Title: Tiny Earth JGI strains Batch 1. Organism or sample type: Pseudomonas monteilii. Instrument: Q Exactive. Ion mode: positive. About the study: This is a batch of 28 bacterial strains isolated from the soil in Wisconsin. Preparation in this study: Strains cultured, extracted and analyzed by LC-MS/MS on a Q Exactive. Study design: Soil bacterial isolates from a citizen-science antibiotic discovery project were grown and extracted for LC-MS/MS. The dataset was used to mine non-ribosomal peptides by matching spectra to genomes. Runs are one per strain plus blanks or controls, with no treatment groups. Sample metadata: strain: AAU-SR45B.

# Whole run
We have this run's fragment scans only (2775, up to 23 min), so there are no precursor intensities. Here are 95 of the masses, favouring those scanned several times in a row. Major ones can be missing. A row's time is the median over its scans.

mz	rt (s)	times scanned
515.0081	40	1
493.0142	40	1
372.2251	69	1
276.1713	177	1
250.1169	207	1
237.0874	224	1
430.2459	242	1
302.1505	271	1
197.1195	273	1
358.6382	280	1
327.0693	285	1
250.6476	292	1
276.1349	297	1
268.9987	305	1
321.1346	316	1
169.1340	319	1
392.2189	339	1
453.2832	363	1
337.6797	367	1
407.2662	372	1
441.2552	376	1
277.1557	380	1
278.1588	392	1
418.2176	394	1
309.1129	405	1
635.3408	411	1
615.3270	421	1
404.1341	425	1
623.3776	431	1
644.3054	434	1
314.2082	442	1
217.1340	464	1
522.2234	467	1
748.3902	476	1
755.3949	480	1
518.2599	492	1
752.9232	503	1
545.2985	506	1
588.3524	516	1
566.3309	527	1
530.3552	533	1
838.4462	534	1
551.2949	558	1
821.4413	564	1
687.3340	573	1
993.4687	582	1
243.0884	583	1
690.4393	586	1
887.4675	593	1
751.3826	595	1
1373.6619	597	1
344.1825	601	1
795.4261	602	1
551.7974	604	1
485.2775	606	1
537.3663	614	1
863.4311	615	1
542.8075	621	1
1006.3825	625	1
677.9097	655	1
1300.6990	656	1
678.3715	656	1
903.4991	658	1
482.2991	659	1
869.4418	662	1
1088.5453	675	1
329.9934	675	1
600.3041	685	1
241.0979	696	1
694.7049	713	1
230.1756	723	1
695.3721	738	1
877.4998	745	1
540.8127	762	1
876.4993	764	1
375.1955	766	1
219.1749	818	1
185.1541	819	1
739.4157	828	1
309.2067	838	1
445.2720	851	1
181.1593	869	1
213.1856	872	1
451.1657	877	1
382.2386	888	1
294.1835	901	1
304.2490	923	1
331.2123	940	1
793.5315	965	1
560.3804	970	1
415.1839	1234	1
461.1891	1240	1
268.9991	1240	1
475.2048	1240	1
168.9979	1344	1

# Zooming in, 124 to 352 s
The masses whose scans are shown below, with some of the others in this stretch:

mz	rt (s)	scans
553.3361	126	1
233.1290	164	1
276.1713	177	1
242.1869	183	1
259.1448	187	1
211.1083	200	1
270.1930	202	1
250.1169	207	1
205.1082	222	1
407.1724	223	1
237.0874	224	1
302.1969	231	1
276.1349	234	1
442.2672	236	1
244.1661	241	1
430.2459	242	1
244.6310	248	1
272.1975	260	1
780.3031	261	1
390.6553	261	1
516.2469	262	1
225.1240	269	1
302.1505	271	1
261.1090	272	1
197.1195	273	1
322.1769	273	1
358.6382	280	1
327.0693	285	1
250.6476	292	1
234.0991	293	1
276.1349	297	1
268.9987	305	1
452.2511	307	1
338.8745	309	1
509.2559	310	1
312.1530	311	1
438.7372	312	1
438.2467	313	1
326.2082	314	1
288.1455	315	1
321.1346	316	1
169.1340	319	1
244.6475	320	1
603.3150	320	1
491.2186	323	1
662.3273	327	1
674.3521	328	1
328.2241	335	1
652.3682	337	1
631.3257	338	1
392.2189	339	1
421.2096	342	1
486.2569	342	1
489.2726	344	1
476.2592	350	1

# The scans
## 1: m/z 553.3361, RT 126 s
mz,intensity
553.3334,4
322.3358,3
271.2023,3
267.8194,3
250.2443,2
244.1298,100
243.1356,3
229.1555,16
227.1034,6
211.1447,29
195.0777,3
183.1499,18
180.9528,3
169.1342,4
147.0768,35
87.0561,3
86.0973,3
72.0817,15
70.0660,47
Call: Tentatively CC(C)CC(N)C(=O)N1CCCC1C(=O)NC(C(=O)N1CCCC1C(=O)NC(CCC(N)=O)C(=O)O)C(C)C or a related isomer (C26H44N6O7, [M+H]+).
Peak assignments:
70.0660 = C4H8N+
72.0817 = C4H10N+
147.0768 = C5H11N2O3+
183.1499 = C10H19N2O+
211.1447 = C11H19N2O2+
227.1034 = C10H15N2O4+
229.1555 = C11H21N2O3+
244.1298 = C10H18N3O4+
553.3334 = C26H45N6O7+ (precursor)
Structure candidates for C26H44N6O7 [M+H]+, most likely first:
33% CC(C)CC(N)C(=O)N1CCCC1C(=O)NC(C(=O)N1CCCC1C(=O)NC(CCC(N)=O)C(=O)O)C(C)C
67% other

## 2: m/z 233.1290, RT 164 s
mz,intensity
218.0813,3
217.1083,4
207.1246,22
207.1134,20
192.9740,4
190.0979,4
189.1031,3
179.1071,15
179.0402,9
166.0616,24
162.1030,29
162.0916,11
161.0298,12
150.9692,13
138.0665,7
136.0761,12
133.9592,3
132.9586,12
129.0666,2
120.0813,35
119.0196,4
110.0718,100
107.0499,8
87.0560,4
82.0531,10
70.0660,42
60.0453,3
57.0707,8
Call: Tentative composition C13H17N2O2+.

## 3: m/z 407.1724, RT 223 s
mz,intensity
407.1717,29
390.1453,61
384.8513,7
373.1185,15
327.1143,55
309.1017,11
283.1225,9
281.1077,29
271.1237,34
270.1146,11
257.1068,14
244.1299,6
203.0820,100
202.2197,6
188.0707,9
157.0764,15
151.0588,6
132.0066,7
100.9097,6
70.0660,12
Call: [M+H]+ of C22H22N4O4; best candidate, uncertain: NC(Cc1c(-c2[nH]c3ccccc3c2CC(N)C(=O)O)[nH]c2ccccc12)C(=O)O.
Peak assignments:
70.0660 = C4H8N+
157.0764 = C10H9N2+
188.0707 = C11H10NO2+
203.0820 = C11H11N2O2+
271.1237 = C19H15N2+
281.1077 = C20H13N2+
327.1143 = C21H15N2O2+
390.1453 = C22H20N3O4+ loss of NH3
407.1717 = C22H23N4O4+ (precursor)
Structure candidates for C22H22N4O4 [M+H]+, most likely first:
52% NC(Cc1c(-c2[nH]c3ccccc3c2CC(N)C(=O)O)[nH]c2ccccc12)C(=O)O
4% NC(Cc1cn(C2(CC(N)C(=O)O)C=Nc3ccccc32)c2ccccc12)C(=O)O
44% other

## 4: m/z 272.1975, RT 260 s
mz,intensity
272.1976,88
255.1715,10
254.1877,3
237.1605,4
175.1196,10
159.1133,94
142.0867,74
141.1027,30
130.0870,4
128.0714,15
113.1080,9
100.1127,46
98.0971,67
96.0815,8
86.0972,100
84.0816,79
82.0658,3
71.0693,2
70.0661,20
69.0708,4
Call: C13H26N3O3+; most likely C13H25N3O3 as [M+H]+. No structure assigned.
Peak assignments:
69.0708 = C5H9+
70.0661 = C4H8N+
84.0816 = C5H10N+
86.0972 = C5H12N+
96.0815 = C6H10N+
98.0971 = C6H12N+
100.1127 = C6H14N+
113.1080 = C6H13N2+
128.0714 = C6H10NO2+
141.1027 = C7H13N2O+
142.0867 = C7H12NO2+
159.1133 = C7H15N2O2+
255.1715 = C13H23N2O3+ loss of NH3
272.1976 = C13H26N3O3+ (precursor)

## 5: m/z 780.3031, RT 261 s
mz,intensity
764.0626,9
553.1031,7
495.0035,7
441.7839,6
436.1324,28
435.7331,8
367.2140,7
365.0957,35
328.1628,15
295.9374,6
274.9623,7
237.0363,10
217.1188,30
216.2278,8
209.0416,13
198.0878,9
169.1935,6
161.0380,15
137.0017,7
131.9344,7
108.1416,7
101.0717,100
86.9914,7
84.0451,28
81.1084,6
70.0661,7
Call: Fragments with one fitting formula: 101.0717 C4H9N2O+, 84.0451 C4H6NO+. Possible markers: 84.0451 (glutamate or glutamine fragment). No confident formula. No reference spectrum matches.

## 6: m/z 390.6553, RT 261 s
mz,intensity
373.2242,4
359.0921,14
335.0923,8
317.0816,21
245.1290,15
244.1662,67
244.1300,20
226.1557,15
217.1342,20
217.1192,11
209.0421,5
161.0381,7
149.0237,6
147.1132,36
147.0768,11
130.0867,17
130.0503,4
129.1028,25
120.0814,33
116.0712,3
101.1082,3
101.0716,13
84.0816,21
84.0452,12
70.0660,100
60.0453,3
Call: Fragments with one fitting formula: 147.1132 C6H15N2O2+, 147.0768 C5H11N2O3+, 130.0867 C6H12NO2+, 129.1028 C6H13N2O+, 120.0814 C8H10N+, 101.0716 C4H9N2O+, 84.0816 C5H10N+. Possible markers: 120.0814 (phenylalanine immonium), 84.0816 (lysine or pipecolate immonium). No confident formula. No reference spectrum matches.

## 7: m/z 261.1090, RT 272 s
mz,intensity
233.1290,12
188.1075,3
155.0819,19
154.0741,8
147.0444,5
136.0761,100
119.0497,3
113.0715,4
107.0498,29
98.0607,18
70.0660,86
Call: Fragments with one fitting formula: 155.0819 C7H11N2O2+, 107.0498 C7H7O+, 98.0607 C5H8NO+. No confident formula. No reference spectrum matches.

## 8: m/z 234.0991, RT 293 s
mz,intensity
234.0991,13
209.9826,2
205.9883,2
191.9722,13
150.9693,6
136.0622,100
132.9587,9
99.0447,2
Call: C10H12N5O2+; most likely C10H11N5O2 as [M+H]+. No structure assigned.
Peak assignments:
136.0622 = C5H6N5+ loss of C5H6O2
234.0991 = C10H12N5O2+ (precursor)
Structure candidates for C10H11N5O2 [M+H]+, most likely first:
15% Nc1ncnc2c1ncn2C1C=CC(CO)O1
85% other

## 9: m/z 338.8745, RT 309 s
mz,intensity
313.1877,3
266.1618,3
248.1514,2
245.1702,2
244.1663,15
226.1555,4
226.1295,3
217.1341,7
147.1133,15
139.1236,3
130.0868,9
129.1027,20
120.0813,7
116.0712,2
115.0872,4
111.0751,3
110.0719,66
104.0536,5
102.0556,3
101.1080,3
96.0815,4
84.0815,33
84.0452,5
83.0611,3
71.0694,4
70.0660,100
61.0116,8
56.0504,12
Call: Fragments with one fitting formula: 130.0868 C6H12NO2+, 129.1027 C6H13N2O+, 120.0813 C8H10N+, 110.0719 C5H8N3+, 84.0815 C5H10N+. Possible markers: 110.0719 (histidine immonium), 84.0815 (lysine or pipecolate immonium). No confident formula. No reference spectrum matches.

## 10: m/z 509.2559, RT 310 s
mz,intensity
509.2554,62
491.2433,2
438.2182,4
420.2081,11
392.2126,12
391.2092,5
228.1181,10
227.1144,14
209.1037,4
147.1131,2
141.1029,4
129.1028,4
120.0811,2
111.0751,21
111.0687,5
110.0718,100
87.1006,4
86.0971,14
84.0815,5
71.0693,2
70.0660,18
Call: Tentative composition C22H34N7O7+. The selected precursor is its M+1 isotope peak.

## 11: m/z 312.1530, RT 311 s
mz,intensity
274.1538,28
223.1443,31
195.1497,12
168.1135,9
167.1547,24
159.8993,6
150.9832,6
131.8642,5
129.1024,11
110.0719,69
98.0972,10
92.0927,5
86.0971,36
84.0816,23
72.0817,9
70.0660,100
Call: Fragments with one fitting formula: 168.1135 C8H14N3O+, 129.1024 C6H13N2O+, 110.0719 C5H8N3+, 98.0972 C6H12N+, 86.0971 C5H12N+. Possible markers: 110.0719 (histidine immonium), 86.0971 (leucine or isoleucine immonium). No confident formula. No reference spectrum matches.

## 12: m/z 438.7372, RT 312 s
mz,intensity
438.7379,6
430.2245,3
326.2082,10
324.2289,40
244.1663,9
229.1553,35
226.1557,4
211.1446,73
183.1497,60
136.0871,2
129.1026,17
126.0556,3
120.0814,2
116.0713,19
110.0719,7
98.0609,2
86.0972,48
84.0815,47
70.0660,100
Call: Fragments with one fitting formula: 129.1026 C6H13N2O+, 116.0713 C5H10NO2+, 110.0719 C5H8N3+, 86.0972 C5H12N+, 84.0815 C5H10N+. Possible markers: 86.0972 (leucine or isoleucine immonium), 84.0815 (lysine or pipecolate immonium). No confident formula. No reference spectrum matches.

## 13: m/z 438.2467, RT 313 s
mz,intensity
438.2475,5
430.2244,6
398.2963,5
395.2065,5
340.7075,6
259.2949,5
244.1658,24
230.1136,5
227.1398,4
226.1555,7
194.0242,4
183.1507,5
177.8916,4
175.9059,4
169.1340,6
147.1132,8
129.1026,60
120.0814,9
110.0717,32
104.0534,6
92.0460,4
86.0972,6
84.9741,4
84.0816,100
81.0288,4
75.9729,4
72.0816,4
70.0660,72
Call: Tentative composition C19H32N7O5+.
Peak assignments:
70.0660 = C4H8N+
72.0816 = C4H10N+
84.0816 = C5H10N+
86.0972 = C5H12N+
110.0717 = C5H8N3+
120.0814 = C8H10N+
129.1026 = C6H13N2O+
147.1132 = C6H15N2O2+
169.1340 = C9H17N2O+
183.1507 = C10H19N2O+
226.1555 = C11H20N3O2+
227.1398 = C11H19N2O3+
230.1136 = C9H16N3O4+
244.1658 = C11H22N3O3+
438.2475 = C19H32N7O5+ (precursor)

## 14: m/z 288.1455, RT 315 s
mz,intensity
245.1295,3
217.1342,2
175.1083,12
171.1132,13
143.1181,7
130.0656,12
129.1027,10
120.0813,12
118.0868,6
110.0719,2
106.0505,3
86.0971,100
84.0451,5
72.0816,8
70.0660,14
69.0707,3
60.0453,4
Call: Fragments with one fitting formula: 171.1132 C8H15N2O2+, 143.1181 C7H15N2O+, 129.1027 C6H13N2O+, 120.0813 C8H10N+, 118.0868 C5H12NO2+, 86.0971 C5H12N+, 84.0451 C4H6NO+. Possible markers: 86.0971 (leucine or isoleucine immonium). Tentative formulas, best first: C13H22NO6+, score 0.13. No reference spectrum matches.

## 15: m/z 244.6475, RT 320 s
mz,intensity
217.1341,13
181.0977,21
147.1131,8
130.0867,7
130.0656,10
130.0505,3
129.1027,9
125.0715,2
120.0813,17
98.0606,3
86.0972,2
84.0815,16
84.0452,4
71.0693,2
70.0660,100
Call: No confident formula. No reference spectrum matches.

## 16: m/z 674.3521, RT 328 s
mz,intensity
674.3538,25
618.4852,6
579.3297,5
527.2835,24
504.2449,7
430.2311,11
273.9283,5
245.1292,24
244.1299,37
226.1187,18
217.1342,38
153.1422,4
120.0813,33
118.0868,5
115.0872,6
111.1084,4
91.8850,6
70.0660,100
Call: Tentatively CC(C)C(NC(=O)C(CO)NC(=O)C(CCC(N)=O)NC(=O)C1CCCN1C(=O)C1CCCN1C(=O)C(N)Cc1ccccc1)C(=O)O or a related isomer (C32H47N7O9, [M+H]+). Class: Polypeptides.
Peak assignments:
70.0660 = C4H8N+
115.0872 = C5H11N2O+
118.0868 = C5H12NO2+
120.0813 = C8H10N+
217.1342 = C13H17N2O+
226.1187 = C10H16N3O3+
244.1299 = C10H18N3O4+
245.1292 = C14H17N2O2+
430.2311 = C18H32N5O7+
527.2835 = C23H39N6O8+
674.3538 = C32H48N7O9+ (precursor)

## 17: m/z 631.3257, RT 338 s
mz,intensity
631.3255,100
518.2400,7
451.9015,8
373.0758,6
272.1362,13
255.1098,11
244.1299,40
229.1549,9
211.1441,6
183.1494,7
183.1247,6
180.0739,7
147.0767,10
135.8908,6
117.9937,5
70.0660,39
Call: C26H47N8O8S+; most likely C26H46N8O8S as [M+H]+. No structure assigned. This scan alone may not settle the call.
Peak assignments:
70.0660 = C4H8N+
147.0767 = C5H11N2O3+
183.1247 = C8H15N4O+
183.1494 = C10H19N2O+
211.1441 = C11H19N2O2+
229.1549 = C11H21N2O3+
244.1299 = C10H18N3O4+
255.1098 = C10H15N4O4+
272.1362 = C10H18N5O4+
518.2400 = C20H36N7O7S+
631.3255 = C26H47N8O8S+ (precursor)

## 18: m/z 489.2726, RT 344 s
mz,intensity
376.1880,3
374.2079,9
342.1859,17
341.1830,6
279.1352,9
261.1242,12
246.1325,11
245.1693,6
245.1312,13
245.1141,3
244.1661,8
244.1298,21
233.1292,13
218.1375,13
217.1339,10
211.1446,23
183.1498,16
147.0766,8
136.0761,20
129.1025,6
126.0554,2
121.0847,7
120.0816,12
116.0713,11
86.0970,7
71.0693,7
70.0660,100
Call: Tentatively CC(C)CC(N)C(=O)N1CCCC1C(=O)NC(Cc1ccc(O)cc1)C(=O)N1CCCC1C(=O)O or a related isomer (C25H36N4O6, [M+H]+).
Peak assignments:
70.0660 = C4H8N+
86.0970 = C5H12N+
116.0713 = C5H10NO2+
120.0816 = C8H10N+
129.1025 = C6H13N2O+
136.0761 = C8H10NO+
147.0766 = C5H11N2O3+
183.1498 = C10H19N2O+
211.1446 = C11H19N2O2+
217.1339 = C13H17N2O+
233.1292 = C13H17N2O2+
244.1298 = C10H18N3O4+
244.1661 = C11H22N3O3+
261.1242 = C14H17N2O3+
279.1352 = C14H19N2O4+
341.1830 = C15H25N4O5+
342.1859 = C24H24NO+
374.2079 = C20H28N3O4+
Structure candidates for C25H36N4O6 [M+H]+, most likely first:
30% CC(C)CC(N)C(=O)N1CCCC1C(=O)NC(Cc1ccc(O)cc1)C(=O)N1CCCC1C(=O)O
5% CCC(C)C(N)C(=O)N1CCCC1C(=O)NC(Cc1ccc(O)cc1)C(=O)N1CCCC1C(=O)O (in silico)
65% other

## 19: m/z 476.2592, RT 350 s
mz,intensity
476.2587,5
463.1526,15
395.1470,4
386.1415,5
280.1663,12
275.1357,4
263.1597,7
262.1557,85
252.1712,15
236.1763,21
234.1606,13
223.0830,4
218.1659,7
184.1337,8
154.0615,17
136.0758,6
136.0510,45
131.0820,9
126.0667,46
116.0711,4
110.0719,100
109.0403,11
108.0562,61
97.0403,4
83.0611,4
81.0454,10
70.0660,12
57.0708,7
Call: Fragments with one fitting formula: 154.0615 C6H8N3O2+, 136.0758 C8H10NO+, 131.0820 C5H11N2O2+, 126.0667 C5H8N3O+, 110.0719 C5H8N3+, 109.0403 C5H5N2O+, 108.0562 C5H6N3+, 81.0454 C4H5N2+. Possible markers: 110.0719 (histidine immonium). Tentative formulas, best first: C25H38N3O4S+, score 0.50. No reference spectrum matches.

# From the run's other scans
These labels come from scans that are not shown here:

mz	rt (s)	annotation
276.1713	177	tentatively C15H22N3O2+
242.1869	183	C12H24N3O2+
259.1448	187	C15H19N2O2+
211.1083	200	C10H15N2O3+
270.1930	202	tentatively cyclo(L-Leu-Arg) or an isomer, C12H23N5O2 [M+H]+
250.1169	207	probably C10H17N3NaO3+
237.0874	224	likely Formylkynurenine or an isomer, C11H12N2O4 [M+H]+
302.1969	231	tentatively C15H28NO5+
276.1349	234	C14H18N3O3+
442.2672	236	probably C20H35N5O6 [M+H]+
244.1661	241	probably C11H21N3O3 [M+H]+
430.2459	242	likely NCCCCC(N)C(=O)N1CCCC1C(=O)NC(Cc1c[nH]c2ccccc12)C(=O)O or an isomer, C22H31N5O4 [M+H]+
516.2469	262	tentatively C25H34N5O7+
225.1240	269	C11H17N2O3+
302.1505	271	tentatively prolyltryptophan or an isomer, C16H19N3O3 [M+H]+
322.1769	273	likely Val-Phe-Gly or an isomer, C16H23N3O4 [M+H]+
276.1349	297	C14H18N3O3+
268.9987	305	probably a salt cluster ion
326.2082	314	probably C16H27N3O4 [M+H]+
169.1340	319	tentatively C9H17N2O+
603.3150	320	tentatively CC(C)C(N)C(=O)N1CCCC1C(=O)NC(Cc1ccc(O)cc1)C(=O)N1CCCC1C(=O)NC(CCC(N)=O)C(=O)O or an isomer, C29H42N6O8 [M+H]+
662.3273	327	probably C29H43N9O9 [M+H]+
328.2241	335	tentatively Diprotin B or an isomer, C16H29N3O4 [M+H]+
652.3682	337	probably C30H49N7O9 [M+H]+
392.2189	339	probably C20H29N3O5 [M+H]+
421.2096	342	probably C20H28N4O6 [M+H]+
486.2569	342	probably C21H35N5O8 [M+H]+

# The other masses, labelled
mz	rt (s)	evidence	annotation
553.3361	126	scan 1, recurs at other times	tentatively CC(C)CC(N)C(=O)N1CCCC1C(=O)NC(C(=O)N1CCCC1C(=O)NC(CCC(N)=O)C(=O)O)C(C)C or an isomer, C26H44N6O7 [M+H]+ (perhaps background, or a peak's tail)
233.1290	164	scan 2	tentatively C13H17N2O2+
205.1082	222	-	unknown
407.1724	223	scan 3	tentatively NC(Cc1c(-c2[nH]c3ccccc3c2CC(N)C(=O)O)[nH]c2ccccc12)C(=O)O, C22H22N4O4 [M+H]+
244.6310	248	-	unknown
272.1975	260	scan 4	probably C13H25N3O3 [M+H]+
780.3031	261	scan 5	unknown
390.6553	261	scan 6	unknown
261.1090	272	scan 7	unknown
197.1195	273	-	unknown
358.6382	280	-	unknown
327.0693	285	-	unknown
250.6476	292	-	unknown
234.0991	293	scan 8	probably C10H11N5O2 [M+H]+
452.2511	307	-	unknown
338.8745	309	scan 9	unknown
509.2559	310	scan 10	perhaps an isotope peak of C22H34N7O7+
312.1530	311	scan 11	unknown
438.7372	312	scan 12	unknown
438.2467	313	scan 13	tentatively C19H32N7O5+
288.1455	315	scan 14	unknown
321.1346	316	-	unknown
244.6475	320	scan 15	unknown
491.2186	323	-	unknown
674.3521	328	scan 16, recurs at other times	tentatively CC(C)C(NC(=O)C(CO)NC(=O)C(CCC(N)=O)NC(=O)C1CCCN1C(=O)C1CCCN1C(=O)C(N)Cc1ccccc1)C(=O)O or an isomer, C32H47N7O9 [M+H]+ (perhaps background, or a peak's tail)
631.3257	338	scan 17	probably C26H46N8O8S [M+H]+
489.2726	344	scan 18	tentatively CC(C)CC(N)C(=O)N1CCCC1C(=O)NC(Cc1ccc(O)cc1)C(=O)N1CCCC1C(=O)O or an isomer, C25H36N4O6 [M+H]+
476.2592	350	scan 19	unknown